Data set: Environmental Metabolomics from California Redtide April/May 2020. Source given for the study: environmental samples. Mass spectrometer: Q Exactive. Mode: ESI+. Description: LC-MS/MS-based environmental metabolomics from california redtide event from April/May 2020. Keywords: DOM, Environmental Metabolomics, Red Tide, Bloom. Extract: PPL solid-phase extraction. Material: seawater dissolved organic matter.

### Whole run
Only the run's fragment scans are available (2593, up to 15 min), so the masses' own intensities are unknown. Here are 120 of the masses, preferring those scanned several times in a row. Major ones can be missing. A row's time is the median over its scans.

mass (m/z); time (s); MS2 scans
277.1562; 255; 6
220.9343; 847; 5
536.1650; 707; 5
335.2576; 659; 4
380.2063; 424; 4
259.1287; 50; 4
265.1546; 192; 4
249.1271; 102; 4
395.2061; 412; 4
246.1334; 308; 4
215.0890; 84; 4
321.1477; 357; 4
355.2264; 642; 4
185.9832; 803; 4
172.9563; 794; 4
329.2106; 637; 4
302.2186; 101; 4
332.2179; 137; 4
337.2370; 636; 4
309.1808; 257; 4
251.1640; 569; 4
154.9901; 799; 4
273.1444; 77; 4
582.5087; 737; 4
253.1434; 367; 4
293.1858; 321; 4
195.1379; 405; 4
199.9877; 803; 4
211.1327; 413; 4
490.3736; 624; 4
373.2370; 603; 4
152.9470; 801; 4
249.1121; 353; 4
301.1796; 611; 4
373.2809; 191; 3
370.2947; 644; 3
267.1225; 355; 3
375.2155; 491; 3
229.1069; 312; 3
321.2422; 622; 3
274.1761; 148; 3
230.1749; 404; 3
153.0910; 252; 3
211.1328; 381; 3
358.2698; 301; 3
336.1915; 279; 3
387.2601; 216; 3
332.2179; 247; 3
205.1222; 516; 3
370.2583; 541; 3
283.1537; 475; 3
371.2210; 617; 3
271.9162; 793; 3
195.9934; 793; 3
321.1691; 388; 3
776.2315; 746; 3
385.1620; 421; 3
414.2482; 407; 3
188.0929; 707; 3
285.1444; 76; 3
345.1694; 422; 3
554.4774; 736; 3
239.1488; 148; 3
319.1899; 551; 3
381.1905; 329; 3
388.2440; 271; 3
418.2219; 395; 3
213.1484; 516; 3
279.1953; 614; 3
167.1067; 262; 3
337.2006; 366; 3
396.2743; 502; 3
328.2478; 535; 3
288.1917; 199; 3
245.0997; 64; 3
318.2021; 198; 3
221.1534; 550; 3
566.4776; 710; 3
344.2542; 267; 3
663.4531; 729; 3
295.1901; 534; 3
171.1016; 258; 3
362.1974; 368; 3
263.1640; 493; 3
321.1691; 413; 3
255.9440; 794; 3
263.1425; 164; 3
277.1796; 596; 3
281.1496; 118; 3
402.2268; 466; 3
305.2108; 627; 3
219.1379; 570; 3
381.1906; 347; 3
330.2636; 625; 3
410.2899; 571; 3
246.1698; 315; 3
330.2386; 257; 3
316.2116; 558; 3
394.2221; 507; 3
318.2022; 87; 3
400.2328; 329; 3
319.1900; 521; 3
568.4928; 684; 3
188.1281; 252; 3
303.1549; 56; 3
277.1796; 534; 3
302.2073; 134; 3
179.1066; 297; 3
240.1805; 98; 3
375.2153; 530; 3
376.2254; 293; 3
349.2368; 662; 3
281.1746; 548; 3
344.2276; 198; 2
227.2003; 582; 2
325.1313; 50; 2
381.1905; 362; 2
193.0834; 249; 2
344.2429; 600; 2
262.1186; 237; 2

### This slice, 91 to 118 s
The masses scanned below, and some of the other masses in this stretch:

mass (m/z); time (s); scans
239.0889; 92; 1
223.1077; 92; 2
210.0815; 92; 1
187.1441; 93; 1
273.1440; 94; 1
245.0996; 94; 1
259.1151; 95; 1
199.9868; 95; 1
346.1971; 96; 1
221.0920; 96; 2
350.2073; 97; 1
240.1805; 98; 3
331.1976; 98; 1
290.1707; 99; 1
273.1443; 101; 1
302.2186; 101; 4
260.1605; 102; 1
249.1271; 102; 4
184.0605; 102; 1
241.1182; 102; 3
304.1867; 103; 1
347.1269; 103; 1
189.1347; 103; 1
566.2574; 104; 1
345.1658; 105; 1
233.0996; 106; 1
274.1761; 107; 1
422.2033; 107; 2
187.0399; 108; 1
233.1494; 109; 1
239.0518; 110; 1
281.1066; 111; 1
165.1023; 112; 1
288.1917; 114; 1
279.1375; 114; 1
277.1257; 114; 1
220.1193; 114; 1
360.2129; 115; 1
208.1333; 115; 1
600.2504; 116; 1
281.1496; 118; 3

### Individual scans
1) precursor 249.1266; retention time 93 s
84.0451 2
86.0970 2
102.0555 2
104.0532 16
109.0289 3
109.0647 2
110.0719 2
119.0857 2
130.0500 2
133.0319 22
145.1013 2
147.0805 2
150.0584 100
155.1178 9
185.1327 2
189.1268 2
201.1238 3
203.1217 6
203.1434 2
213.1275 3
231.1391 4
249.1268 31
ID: C10H21N2O3S+; most likely C10H20N2O3S as [M+H]+. No structure assigned. Estimated probability 0.95. Class: Carboxylic acids and derivatives.
Assigned peaks:
  m/z 249.1268 C10H21N2O3S+ (precursor)
  m/z 203.1217 C9H19N2OS+ (CH2O2 lost)
  m/z 155.1178 C8H15N2O+ (C2H6O2S lost)
  m/z 150.0584 C5H12NO2S+ (C5H9NO lost)
  m/z 133.0319 C5H9O2S+ (C5H12N2O lost)
  m/z 104.0532 C4H10NS+ (C6H11NO3 lost)

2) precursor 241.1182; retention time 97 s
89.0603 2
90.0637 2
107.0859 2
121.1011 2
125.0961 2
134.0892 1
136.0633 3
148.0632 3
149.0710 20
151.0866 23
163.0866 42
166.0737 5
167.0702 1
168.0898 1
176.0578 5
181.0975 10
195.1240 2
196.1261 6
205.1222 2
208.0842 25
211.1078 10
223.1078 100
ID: C11H17N2O4+; most likely C11H16N2O4 as [M+H]+. No structure assigned. Estimated probability 0.98.
Assigned peaks:
  m/z 223.1078 C11H15N2O3+ (H2O lost)
  m/z 211.1078 C10H15N2O3+ (CH2O lost)
  m/z 208.0842 C10H12N2O3+•
  m/z 181.0975 C9H13N2O2+ (C2H4O2 lost)
  m/z 163.0866 C9H11N2O+ (C2H6O3 lost)
  m/z 151.0866 C8H11N2O+ (C3H6O3 lost)
  m/z 149.0710 C8H9N2O+ (C3H8O3 lost)

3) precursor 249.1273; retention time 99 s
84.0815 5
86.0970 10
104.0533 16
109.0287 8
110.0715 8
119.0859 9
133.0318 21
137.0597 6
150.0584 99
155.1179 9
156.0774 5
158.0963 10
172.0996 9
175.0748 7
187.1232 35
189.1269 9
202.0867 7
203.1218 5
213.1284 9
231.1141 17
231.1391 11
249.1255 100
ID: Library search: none. Formula: undetermined. Small ions: 155.1179 C8H15N2O+, 119.0859 C9H11+, 86.0970 C5H12N+, 84.0815 C5H10N+.

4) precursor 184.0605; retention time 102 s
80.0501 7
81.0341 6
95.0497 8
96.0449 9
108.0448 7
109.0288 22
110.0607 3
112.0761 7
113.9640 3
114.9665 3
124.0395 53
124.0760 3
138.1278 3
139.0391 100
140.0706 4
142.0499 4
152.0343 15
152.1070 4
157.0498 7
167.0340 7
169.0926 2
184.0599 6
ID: C8H10NO4+; most likely C8H9NO4 as [M+H]+. No structure assigned. Estimated probability 0.85.
Assigned peaks:
  m/z 184.0599 C8H10NO4+ (precursor)
  m/z 167.0340 C8H7O4+ (NH3 lost)
  m/z 157.0498 C7H9O4+ (HCN lost)
  m/z 152.0343 C7H6NO3+ (CH4O lost)
  m/z 142.0499 C6H8NO3+ (C2H2O lost)
  m/z 140.0706 C7H10NO2+ (CO2 lost)
  m/z 139.0391 C7H7O3+ (CH3NO lost)
  m/z 124.0395 C6H6NO2+ (C2H4O2 lost)
  m/z 112.0761 C6H10NO+ (C2O3 lost)
  m/z 109.0288 C6H5O2+ (C2H5NO2 lost)
  m/z 108.0448 C6H6NO+ (C2H4O3 lost)
  m/z 96.0449 C5H6NO+ (C3H4O3 lost)
  m/z 95.0497 C6H7O+ (C2H3NO3 lost)
  m/z 81.0341 C5H5O+ (C3H5NO3 lost)
  m/z 80.0501 C5H6N+ (C3H4O4 lost)

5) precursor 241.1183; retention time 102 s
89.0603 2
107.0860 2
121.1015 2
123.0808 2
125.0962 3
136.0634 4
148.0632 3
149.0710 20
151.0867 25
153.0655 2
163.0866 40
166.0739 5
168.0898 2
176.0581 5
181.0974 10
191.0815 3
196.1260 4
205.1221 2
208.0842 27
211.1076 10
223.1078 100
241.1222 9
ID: C11H17N2O4+; most likely C11H16N2O4 as [M+H]+. No structure assigned. Estimated probability 0.98.
Assigned peaks:
  m/z 223.1078 C11H15N2O3+ (H2O lost)
  m/z 211.1076 C10H15N2O3+ (CH2O lost)
  m/z 208.0842 C10H12N2O3+•
  m/z 181.0974 C9H13N2O2+ (C2H4O2 lost)
  m/z 163.0866 C9H11N2O+ (C2H6O3 lost)
  m/z 151.0867 C8H11N2O+ (C3H6O3 lost)
  m/z 149.0710 C8H9N2O+ (C3H8O3 lost)

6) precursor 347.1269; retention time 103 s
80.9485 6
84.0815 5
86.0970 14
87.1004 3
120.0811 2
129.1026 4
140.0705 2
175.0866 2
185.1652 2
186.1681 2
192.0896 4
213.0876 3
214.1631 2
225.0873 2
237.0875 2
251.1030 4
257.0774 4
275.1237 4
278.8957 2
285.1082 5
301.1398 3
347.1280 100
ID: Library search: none. Formula: undetermined. Small ions: 140.0705 C7H10NO2+, 129.1026 C6H13N2O+, 120.0811 C8H10N+, 86.0970 C5H12N+, 84.0815 C5H10N+. Possible markers: 86.0970 (leucine or isoleucine immonium), 84.0815 (lysine or pipecolate immonium).

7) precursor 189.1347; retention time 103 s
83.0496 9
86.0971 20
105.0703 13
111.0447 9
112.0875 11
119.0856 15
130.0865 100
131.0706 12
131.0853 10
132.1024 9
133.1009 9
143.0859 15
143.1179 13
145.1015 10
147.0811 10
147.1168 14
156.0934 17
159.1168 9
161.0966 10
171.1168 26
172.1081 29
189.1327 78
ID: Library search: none. Formula candidates: C7H17N4O2+ 0.76. If right, neutral C7H16N4O2, [M+H]+. If C7H17N4O2+: assigned ions: 172.1081 C7H14N3O2+, 132.1024 C6H14NO2+, 130.0865 C6H12NO2+, 112.0875 C5H10N3+, 86.0971 C5H12N+, 83.0496 C5H7O+. Neutral losses: NH3 to 172.1081.

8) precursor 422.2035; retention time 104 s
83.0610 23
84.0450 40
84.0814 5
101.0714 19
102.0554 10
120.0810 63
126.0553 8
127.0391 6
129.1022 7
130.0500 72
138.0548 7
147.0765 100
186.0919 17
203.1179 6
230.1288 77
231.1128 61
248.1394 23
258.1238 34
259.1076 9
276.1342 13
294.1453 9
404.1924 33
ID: [M+H]+ of C19H27N5O6; probably Gln-Phe-Gln, NC(=O)CCC(N)C(=O)NC(Cc1ccccc1)C(=O)NC(CCC(N)=O)C(=O)O or a near isomer. Estimated probability 0.72. Class: Polypeptides.
Assigned peaks:
  m/z 404.1924 C19H26N5O5+ (H2O lost)
  m/z 294.1453 C14H20N3O4+ (C5H8N2O2 lost)
  m/z 276.1342 C14H18N3O3+ (C5H10N2O3 lost)
  m/z 259.1076 C14H15N2O3+ (C5H13N3O3 lost)
  m/z 258.1238 C14H16N3O2+ (C5H12N2O4 lost)
  m/z 248.1394 C13H18N3O2+ (C6H10N2O4 lost)
  m/z 231.1128 C13H15N2O2+ (C6H13N3O4 lost)
  m/z 230.1288 C13H16N3O+ (C6H12N2O5 lost)
  m/z 203.1179 C12H15N2O+
  m/z 186.0919 C12H12NO+
  m/z 147.0765 C5H11N2O3+
  m/z 138.0548 C7H8NO2+
  m/z 130.0500 C5H8NO3+
  m/z 129.1022 C6H13N2O+
  m/z 127.0391 C6H7O3+
  m/z 126.0553 C6H8NO2+
  m/z 120.0810 C8H10N+
  m/z 102.0554 C4H8NO2+
  m/z 101.0714 C4H9N2O+
  m/z 84.0814 C5H10N+
  m/z 84.0450 C4H6NO+
  m/z 83.0610 C4H7N2+

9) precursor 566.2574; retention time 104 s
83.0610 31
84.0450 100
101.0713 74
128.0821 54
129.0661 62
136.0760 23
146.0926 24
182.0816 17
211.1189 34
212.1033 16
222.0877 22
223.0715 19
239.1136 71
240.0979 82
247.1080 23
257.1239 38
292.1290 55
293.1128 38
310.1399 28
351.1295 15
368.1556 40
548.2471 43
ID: C24H36N7O9+; most likely C24H35N7O9 as [M+H]+. No structure assigned. Estimated probability 0.99. Class: Polypeptides.
Assigned peaks:
  m/z 548.2471 C24H34N7O8+ (H2O lost)
  m/z 368.1556 C15H22N5O6+ (C9H14N2O3 lost)
  m/z 351.1295 C15H19N4O6+
  m/z 310.1399 C14H20N3O5+
  m/z 293.1128 C14H17N2O5+
  m/z 292.1290 C14H18N3O4+
  m/z 247.1080 C13H15N2O3+
  m/z 240.0979 C10H14N3O4+
  m/z 223.0715 C10H11N2O4+
  m/z 222.0877 C10H12N3O3+
  m/z 212.1033 C9H14N3O3+
  m/z 211.1189 C9H15N4O2+
  m/z 182.0816 C9H12NO3+
  m/z 146.0926 C5H12N3O2+
  m/z 136.0760 C8H10NO+
  m/z 129.0661 C5H9N2O2+
  m/z 128.0821 C5H10N3O+
  m/z 101.0713 C4H9N2O+
  m/z 84.0450 C4H6NO+
  m/z 83.0610 C4H7N2+
Possible structures for C24H35N7O9 [M+H]+ (probability):
  0.21 NC(=O)CCC(N)C(=O)NC(CCC(N)=O)C(=O)NC(CCC(N)=O)C(=O)NC(Cc1ccc(O)cc1)C(=O)O (in silico)
  0.79 something else

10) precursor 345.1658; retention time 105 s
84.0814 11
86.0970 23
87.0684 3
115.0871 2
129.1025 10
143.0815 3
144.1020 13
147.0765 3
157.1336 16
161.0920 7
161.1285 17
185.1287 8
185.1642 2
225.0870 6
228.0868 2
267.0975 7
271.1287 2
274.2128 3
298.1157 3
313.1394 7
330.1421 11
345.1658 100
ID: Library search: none. Formula candidates: C15H25N2O7+ 0.51. If right, neutral C15H24N2O7, [M+H]+. If C15H25N2O7+: assigned ions: 313.1394 C14H21N2O6+, 271.1287 C12H19N2O5+, 267.0975 C12H15N2O5+, 228.0868 C10H14NO5+, 225.0870 C10H13N2O4+, 185.1642 C10H21N2O+, 185.1287 C9H17N2O2+, 161.1285 C7H17N2O2+, 161.0920 C6H13N2O3+, 157.1336 C8H17N2O+, 147.0765 C5H11N2O3+, 144.1020 C7H14NO2+, 143.0815 C6H11N2O2+, 129.1025 C6H13N2O+, 115.0871 C5H11N2O+, 86.0970 C5H12N+, 84.0814 C5H10N+. Neutral losses: CH4O to 313.1394.

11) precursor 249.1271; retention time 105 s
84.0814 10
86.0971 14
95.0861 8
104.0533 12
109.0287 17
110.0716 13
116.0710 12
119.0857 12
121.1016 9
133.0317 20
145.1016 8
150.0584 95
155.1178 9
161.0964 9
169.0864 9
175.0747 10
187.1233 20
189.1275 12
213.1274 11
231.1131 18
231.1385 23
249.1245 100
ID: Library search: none. Formula candidates: C10H21N2O3S+ 0.57. If right, neutral C10H20N2O3S, [M+H]+. If C10H21N2O3S+: assigned product ions: 169.0864 C9H13O3+, 155.1178 C8H15N2O+, 150.0584 C5H12NO2S+, 133.0317 C5H9O2S+, 119.0857 C9H11+, 116.0710 C5H10NO2+, 109.0287 C6H5O2+, 104.0533 C4H10NS+, 95.0861 C7H11+, 86.0971 C5H12N+, 84.0814 C5H10N+.

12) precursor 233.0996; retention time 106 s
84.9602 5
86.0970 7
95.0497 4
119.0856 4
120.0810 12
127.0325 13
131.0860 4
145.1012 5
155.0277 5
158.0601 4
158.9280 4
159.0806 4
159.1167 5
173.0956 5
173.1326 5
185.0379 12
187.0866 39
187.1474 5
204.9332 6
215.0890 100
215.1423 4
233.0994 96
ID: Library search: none. Formula: undetermined. Neutral losses: H2O to 215.0890. Small ions: 159.1167 C12H15+, 86.0970 C5H12N+.

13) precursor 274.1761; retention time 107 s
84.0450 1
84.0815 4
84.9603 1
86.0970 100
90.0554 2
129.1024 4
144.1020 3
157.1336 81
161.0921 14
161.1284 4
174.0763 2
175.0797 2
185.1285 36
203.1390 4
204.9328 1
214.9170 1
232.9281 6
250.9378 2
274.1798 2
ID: C12H24N3O4+; most likely C12H23N3O4 as [M+H]+. No structure assigned. Estimated probability 1.00. Class: Polypeptides.
Assigned peaks:
  m/z 203.1390 C9H19N2O3+ (C3H5NO lost)
  m/z 185.1285 C9H17N2O2+ (C3H7NO2 lost)
  m/z 161.0921 C6H13N2O3+ (C6H11NO lost)
  m/z 157.1336 C8H17N2O+ (C4H7NO3 lost)
  m/z 86.0970 C5H12N+ (C7H12N2O4 lost)
Possible structures for C12H23N3O4 [M+H]+ (probability):
  0.27 Leu-Ala-Ala, CC(C)CC(N)C(=O)NC(C)C(=O)NC(C)C(=O)O
  0.11 Ile-Ala-Ala, CCC(C)C(N)C(=O)NC(C)C(=O)NC(C)C(=O)O
  0.06 Ala-Ile-Ala, CCC(C)C(NC(=O)C(C)N)C(=O)NC(C)C(=O)O
  0.04 Ala-Leu-Ala, CC(C)CC(NC(=O)C(C)N)C(=O)NC(C)C(=O)O
  0.52 something else

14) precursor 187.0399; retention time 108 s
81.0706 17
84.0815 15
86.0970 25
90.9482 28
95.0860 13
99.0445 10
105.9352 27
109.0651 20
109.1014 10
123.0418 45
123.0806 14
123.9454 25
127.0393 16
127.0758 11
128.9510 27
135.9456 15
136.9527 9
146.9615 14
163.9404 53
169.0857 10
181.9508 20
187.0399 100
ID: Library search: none. Formula: undetermined. Small ions: 109.0651 C7H9O+.

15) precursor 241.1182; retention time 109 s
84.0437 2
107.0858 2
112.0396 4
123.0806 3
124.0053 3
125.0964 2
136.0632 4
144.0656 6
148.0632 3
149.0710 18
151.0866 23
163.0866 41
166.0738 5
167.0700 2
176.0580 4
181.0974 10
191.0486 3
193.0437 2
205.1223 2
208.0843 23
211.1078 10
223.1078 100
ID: C11H17N2O4+; most likely C11H16N2O4 as [M+H]+. No structure assigned. Estimated probability 0.98.
Assigned peaks:
  m/z 223.1078 C11H15N2O3+ (H2O lost)
  m/z 211.1078 C10H15N2O3+ (CH2O lost)
  m/z 208.0843 C10H12N2O3+•
  m/z 181.0974 C9H13N2O2+ (C2H4O2 lost)
  m/z 163.0866 C9H11N2O+ (C2H6O3 lost)
  m/z 151.0866 C8H11N2O+ (C3H6O3 lost)
  m/z 149.0710 C8H9N2O+ (C3H8O3 lost)
  m/z 144.0656 C6H10NO3+ (C5H7NO lost)
  m/z 112.0396 C5H6NO2+ (C6H11NO2 lost)

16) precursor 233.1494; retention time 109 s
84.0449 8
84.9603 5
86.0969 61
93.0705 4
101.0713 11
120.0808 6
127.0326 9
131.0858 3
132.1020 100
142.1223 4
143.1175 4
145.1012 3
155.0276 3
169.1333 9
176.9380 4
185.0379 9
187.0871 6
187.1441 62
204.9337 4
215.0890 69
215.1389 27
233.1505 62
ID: C10H21N2O4+; most likely C10H20N2O4 as [M+H]+. No structure assigned. Estimated probability 0.99. Class: Carboxylic acids and derivatives.
Assigned peaks:
  m/z 233.1505 C10H21N2O4+ (precursor)
  m/z 215.1389 C10H19N2O3+ (H2O lost)
  m/z 187.1441 C9H19N2O2+ (CH2O2 lost)
  m/z 169.1333 C9H17N2O+ (CH2O2 + H2O lost)
  m/z 143.1175 C7H15N2O+ (C3H6O3 lost)
  m/z 132.1020 C6H14NO2+ (C4H7NO2 lost)
  m/z 120.0808 C8H10N+
  m/z 101.0713 C4H9N2O+ (C6H12O3 lost)
  m/z 86.0969 C5H12N+ (C5H9NO4 lost)
  m/z 84.0449 C4H6NO+ (C6H15NO3 lost)
Possible structures for C10H20N2O4 [M+H]+ (probability):
  0.06 Threonylleucine, CC(C)CC(NC(=O)C(N)C(C)O)C(=O)O
  0.04 Thr-Ile, CCC(C)C(NC(=O)C(N)C(C)O)C(=O)O
  0.90 something else

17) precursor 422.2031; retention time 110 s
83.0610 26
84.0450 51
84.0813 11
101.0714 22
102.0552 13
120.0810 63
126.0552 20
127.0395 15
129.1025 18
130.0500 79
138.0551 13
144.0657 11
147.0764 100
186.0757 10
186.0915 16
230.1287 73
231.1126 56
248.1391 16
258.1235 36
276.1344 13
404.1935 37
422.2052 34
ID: [M+H]+ of C19H27N5O6; probably Gln-Phe-Gln, NC(=O)CCC(N)C(=O)NC(Cc1ccccc1)C(=O)NC(CCC(N)=O)C(=O)O or a near isomer. Estimated probability 0.72. Class: Polypeptides.
Assigned peaks:
  m/z 422.2052 C19H28N5O6+ (precursor)
  m/z 404.1935 C19H26N5O5+ (H2O lost)
  m/z 276.1344 C14H18N3O3+ (C5H10N2O3 lost)
  m/z 258.1235 C14H16N3O2+ (C5H12N2O4 lost)
  m/z 248.1391 C13H18N3O2+ (C6H10N2O4 lost)
  m/z 231.1126 C13H15N2O2+ (C6H13N3O4 lost)
  m/z 230.1287 C13H16N3O+ (C6H12N2O5 lost)
  m/z 186.0915 C12H12NO+
  m/z 186.0757 C8H12NO4+
  m/z 147.0764 C5H11N2O3+
  m/z 144.0657 C6H10NO3+
  m/z 138.0551 C7H8NO2+
  m/z 130.0500 C5H8NO3+
  m/z 129.1025 C6H13N2O+
  m/z 127.0395 C6H7O3+
  m/z 126.0552 C6H8NO2+
  m/z 120.0810 C8H10N+
  m/z 102.0552 C4H8NO2+
  m/z 101.0714 C4H9N2O+
  m/z 84.0813 C5H10N+
  m/z 84.0450 C4H6NO+
  m/z 83.0610 C4H7N2+

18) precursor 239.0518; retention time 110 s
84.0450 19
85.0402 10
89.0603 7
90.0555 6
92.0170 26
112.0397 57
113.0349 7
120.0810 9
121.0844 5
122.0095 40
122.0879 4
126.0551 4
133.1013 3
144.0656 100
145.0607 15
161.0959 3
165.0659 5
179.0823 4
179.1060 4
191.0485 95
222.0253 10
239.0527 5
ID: C7H15N2O3S2+; most likely C7H14N2O3S2 as [M+H]+. No structure assigned. Estimated probability 0.92. Class: Carboxylic acids and derivatives.
Assigned peaks:
  m/z 239.0527 C7H15N2O3S2+ (precursor)
  m/z 222.0253 C7H12NO3S2+ (NH3 lost)
  m/z 191.0485 C6H11N2O3S+ (CH4S lost)
  m/z 145.0607 C5H9N2O3+ (C2H6S2 lost)
  m/z 144.0656 C6H10NO3+ (CH5NS2 lost)
  m/z 122.0095 C3H8NS2+ (C4H7NO3 lost)
  m/z 113.0349 C4H5N2O2+
  m/z 112.0397 C5H6NO2+
  m/z 92.0170 C2H6NOS+ (C5H9NO2S lost)
  m/z 90.0555 C3H8NO2+ (C4H7NOS2 lost)
  m/z 89.0603 C4H9O2+ (C3H6N2OS2 lost)
  m/z 85.0402 C3H5N2O+ (C4H10O2S2 lost)
  m/z 84.0450 C4H6NO+ (C3H9NO2S2 lost)
Possible structures for C7H14N2O3S2 [M+H]+ (probability):
  0.08 CSSCC(N)C(=O)NC(C)C(=O)O (in silico)
  0.04 COC(=O)CNC(=O)C(N)CSSC (in silico)
  0.88 something else

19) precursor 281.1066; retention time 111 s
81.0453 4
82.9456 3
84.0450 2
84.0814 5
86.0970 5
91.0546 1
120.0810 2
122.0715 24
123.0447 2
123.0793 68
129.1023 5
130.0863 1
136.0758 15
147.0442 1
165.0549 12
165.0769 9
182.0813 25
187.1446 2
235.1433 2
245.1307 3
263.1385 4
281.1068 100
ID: Best ion formula, uncertain: C12H17N4O2S+. Estimated probability 0.58.
Assigned peaks:
  m/z 281.1068 C12H17N4O2S+ (precursor)
  m/z 165.0769 C7H9N4O+ (C5H8OS lost)
  m/z 136.0758 C8H10NO+ (C4H7N3OS lost)
  m/z 129.1023 C6H13N2O+ (C6H4N2OS lost)
  m/z 123.0793 C6H9N3+•
  m/z 122.0715 C6H8N3+ (C6H9NO2S lost)
  m/z 86.0970 C5H12N+ (C7H5N3O2S lost)
  m/z 84.0814 C5H10N+ (C7H7N3O2S lost)
  m/z 81.0453 C4H5N2+
Possible structures for C12H16N4O2S [M+H]+ (probability):
  0.44 Cc1ncc(Cn2c(C)c(CCO)sc2=O)c(N)n1
  0.56 something else

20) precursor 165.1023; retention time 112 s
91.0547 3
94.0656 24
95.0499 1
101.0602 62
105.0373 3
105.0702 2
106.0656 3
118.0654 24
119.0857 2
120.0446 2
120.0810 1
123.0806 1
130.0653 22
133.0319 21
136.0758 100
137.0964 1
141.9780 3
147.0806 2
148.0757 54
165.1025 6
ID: Likely Kynuramine, NCCC(=O)c1ccccc1N (C9H12N2O, [M+H]+). Estimated probability 0.79.
Assigned peaks:
  m/z 165.1025 C9H13N2O+ (precursor)
  m/z 148.0757 C9H10NO+ (NH3 lost)
  m/z 136.0758 C8H10NO+ (CH3N lost)
  m/z 130.0653 C9H8N+ (H2O + NH3 lost)
  m/z 118.0654 C8H8N+ (CH5NO lost)
  m/z 94.0656 C6H8N+ (piece *c1ccccc1N)
Possible structures for C9H12N2O [M+H]+ (probability):
  0.79 Kynuramine, NCCC(=O)c1ccccc1N
  0.21 something else

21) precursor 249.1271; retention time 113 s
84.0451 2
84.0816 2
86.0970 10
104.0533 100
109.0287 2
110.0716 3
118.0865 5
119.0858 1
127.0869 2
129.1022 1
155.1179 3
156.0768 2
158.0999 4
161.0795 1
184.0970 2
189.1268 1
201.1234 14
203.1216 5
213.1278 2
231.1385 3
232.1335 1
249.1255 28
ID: Tentative: met-val (C10H20N2O3S, [M+H]+), CSCCC(N)C(=O)NC(C(=O)O)C(C)C, or a close isomer. Compound class: Carboxylic acids and derivatives.
Assigned peaks:
  m/z 249.1255 C10H21N2O3S+ (precursor)
  m/z 203.1216 C9H19N2OS+ (CH2O2 lost)
  m/z 201.1234 C9H17N2O3+ (CH4S lost)
  m/z 184.0970 C9H14NO3+
  m/z 158.0999 C8H16NS+ (C2H5NO3 lost)
  m/z 155.1179 C8H15N2O+ (C2H6O2S lost)
  m/z 129.1022 C6H13N2O+ (C4H8O2S lost)
  m/z 127.0869 C6H11N2O+ (C4H10O2S lost)
  m/z 118.0865 C5H12NO2+ (C5H9NOS lost)
  m/z 104.0533 C4H10NS+ (C6H11NO3 lost)
  m/z 86.0970 C5H12N+ (C5H9NO3S lost)
  m/z 84.0816 C5H10N+ (C5H11NO3S lost)
  m/z 84.0451 C4H6NO+ (C6H15NO2S lost)

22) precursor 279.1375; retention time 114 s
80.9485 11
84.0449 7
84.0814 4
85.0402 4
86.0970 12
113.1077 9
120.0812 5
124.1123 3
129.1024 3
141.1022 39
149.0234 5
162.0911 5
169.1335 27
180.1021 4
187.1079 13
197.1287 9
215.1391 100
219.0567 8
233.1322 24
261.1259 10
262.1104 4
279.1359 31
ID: C11H23N2O4S+; most likely C11H22N2O4S as [M+H]+. No structure assigned. Estimated probability 0.97. Class: Carboxylic acids and derivatives.
Assigned peaks:
  m/z 279.1359 C11H23N2O4S+ (precursor)
  m/z 233.1322 C10H21N2O2S+ (CH2O2 lost)
  m/z 215.1391 C10H19N2O3+ (CH4OS lost)
  m/z 197.1287 C10H17N2O2+
  m/z 187.1079 C8H15N2O3+ (C3H8OS lost)
  m/z 180.1021 C10H14NO2+
  m/z 169.1335 C9H17N2O+ (C2H6O3S lost)
  m/z 162.0911 C10H12NO+
  m/z 149.0234 C8H5O3+
  m/z 141.1022 C7H13N2O+ (C4H10O3S lost)
  m/z 120.0812 C8H10N+
  m/z 113.1077 C6H13N2+ (C5H10O4S lost)
  m/z 86.0970 C5H12N+ (C6H11NO4S lost)
  m/z 85.0402 C3H5N2O+ (C8H18O3S lost)
  m/z 84.0449 C4H6NO+ (C7H17NO3S lost)

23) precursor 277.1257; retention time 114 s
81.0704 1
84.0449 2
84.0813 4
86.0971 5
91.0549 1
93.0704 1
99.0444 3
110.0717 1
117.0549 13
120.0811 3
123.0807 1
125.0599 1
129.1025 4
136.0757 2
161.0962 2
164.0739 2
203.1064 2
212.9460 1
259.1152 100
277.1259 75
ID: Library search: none. Formula candidates: C16H21O2S+ 0.28. Neutral losses: H2O to 259.1152.

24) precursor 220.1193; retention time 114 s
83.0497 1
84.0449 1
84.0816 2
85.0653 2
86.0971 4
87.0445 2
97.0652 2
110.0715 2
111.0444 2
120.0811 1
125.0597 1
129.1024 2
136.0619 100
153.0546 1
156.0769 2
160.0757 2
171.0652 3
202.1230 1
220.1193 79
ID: Ion formula C10H14N5O+; adduct and structure open. Estimated probability 0.98. Class: Imidazopyrimidines.
Assigned peaks:
  m/z 220.1193 C10H14N5O+ (precursor)
  m/z 136.0619 C5H6N5+ (C5H8O lost)

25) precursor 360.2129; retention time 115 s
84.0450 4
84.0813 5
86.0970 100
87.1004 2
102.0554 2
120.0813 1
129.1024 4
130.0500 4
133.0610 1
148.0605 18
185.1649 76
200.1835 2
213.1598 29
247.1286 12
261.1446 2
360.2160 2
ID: C16H30N3O6+; most likely C16H29N3O6 as [M+H]+. No structure assigned. Estimated probability 1.00. Class: Polypeptides.
Assigned peaks:
  m/z 360.2160 C16H30N3O6+ (precursor)
  m/z 247.1286 C10H19N2O5+ (C6H11NO lost)
  m/z 213.1598 C11H21N2O2+ (C5H9NO4 lost)
  m/z 185.1649 C10H21N2O+ (C6H9NO5 lost)
  m/z 148.0605 C5H10NO4+
  m/z 130.0500 C5H8NO3+
  m/z 129.1024 C6H13N2O+
  m/z 86.0970 C5H12N+
  m/z 84.0813 C5H10N+
  m/z 84.0450 C4H6NO+
Possible structures for C16H29N3O6 [M+H]+ (probability):
  0.18 Leu-Val-Glu, CC(C)CC(N)C(=O)NC(C(=O)NC(CCC(=O)O)C(=O)O)C(C)C
  0.09 Ile-Val-Glu, CCC(C)C(N)C(=O)NC(C(=O)NC(CCC(=O)O)C(=O)O)C(C)C
  0.04 Val-Leu-Glu, CC(C)CC(NC(=O)C(N)C(C)C)C(=O)NC(CCC(=O)O)C(=O)O
  0.69 something else

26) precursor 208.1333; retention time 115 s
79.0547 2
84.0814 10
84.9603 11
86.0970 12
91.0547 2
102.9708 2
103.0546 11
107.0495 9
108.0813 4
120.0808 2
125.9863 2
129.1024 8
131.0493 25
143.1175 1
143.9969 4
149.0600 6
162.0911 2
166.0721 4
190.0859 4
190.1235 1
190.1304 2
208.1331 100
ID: Best ion formula, uncertain: C12H18NO2+. This spectrum alone may not be enough to confirm it. Estimated probability 0.84.
Assigned peaks:
  m/z 208.1331 C12H18NO2+ (precursor)
  m/z 190.1235 C12H16NO+ (H2O lost)
  m/z 162.0911 C10H12NO+ (C2H6O lost)
  m/z 149.0600 C9H9O2+ (C3H9N lost)
  m/z 131.0493 C9H7O+
  m/z 120.0808 C8H10N+ (C4H8O2 lost)
  m/z 108.0813 C7H10N+ (C5H8O2 lost)
  m/z 107.0495 C7H7O+ (C5H11NO lost)
  m/z 103.0546 C8H7+ (C4H11NO2 lost)
  m/z 91.0547 C7H7+ (C5H11NO2 lost)
  m/z 86.0970 C5H12N+ (C7H6O2 lost)
  m/z 84.0814 C5H10N+ (C7H8O2 lost)
  m/z 79.0547 C6H7+ (C6H11NO2 lost)

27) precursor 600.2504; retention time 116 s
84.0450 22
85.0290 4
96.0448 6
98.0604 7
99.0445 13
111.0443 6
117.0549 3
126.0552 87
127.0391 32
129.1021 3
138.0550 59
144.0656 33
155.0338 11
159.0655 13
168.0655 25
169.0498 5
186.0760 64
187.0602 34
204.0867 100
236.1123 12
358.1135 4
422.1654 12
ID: C24H42NO16+; most likely C24H41NO16 as [M+H]+. No structure assigned. Estimated probability 0.99. Class: Organooxygen compounds.
Assigned peaks:
  m/z 422.1654 C17H28NO11+ (C7H14O5 lost)
  m/z 236.1123 C9H18NO6+
  m/z 204.0867 C8H14NO5+
  m/z 187.0602 C8H11O5+
  m/z 186.0760 C8H12NO4+
  m/z 169.0498 C8H9O4+
  m/z 168.0655 C8H10NO3+
  m/z 159.0655 C7H11O4+
  m/z 155.0338 C7H7O4+
  m/z 144.0656 C6H10NO3+
  m/z 138.0550 C7H8NO2+
  m/z 127.0391 C6H7O3+
  m/z 126.0552 C6H8NO2+
  m/z 111.0443 C6H7O2+
  m/z 99.0445 C5H7O2+
  m/z 98.0604 C5H8NO+
  m/z 96.0448 C5H6NO+
  m/z 85.0290 C4H5O2+
  m/z 84.0450 C4H6NO+

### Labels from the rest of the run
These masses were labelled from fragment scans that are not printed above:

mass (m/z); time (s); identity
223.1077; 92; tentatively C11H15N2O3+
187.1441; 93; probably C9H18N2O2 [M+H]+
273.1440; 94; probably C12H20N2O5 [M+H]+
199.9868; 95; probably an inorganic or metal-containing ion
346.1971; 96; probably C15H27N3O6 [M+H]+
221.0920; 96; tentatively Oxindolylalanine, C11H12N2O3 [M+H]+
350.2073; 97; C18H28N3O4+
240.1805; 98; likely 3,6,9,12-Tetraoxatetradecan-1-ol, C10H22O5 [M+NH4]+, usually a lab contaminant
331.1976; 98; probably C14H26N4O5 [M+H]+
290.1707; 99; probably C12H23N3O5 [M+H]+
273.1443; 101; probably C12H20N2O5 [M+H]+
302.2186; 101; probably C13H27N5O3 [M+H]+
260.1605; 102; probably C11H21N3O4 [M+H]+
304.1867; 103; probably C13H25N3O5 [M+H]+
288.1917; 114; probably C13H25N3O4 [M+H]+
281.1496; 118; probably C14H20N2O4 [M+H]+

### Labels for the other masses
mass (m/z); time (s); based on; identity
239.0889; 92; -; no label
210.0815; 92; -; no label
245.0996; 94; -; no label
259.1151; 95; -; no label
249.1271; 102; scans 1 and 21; tentatively met-val or an isomer, C10H20N2O3S [M+H]+
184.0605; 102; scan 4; probably C8H9NO4 [M+H]+
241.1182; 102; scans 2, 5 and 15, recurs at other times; probably C11H16N2O4 [M+H]+ (perhaps background, or a peak's tail)
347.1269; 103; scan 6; no label
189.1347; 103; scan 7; no label
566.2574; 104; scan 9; probably C24H35N7O9 [M+H]+
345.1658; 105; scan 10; no label
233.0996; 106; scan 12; no label
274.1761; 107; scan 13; probably C12H23N3O4 [M+H]+
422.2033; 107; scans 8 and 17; likely Gln-Phe-Gln or an isomer, C19H27N5O6 [M+H]+
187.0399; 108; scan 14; no label
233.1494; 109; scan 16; probably C10H20N2O4 [M+H]+
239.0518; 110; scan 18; probably C7H14N2O3S2 [M+H]+
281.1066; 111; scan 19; tentatively C12H17N4O2S+
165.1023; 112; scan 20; likely Kynuramine, C9H12N2O [M+H]+
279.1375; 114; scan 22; probably C11H22N2O4S [M+H]+
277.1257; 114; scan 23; no label
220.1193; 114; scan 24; C10H14N5O+
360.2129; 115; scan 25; probably C16H29N3O6 [M+H]+
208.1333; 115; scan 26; tentatively C12H18NO2+
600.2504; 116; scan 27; probably C24H41NO16 [M+H]+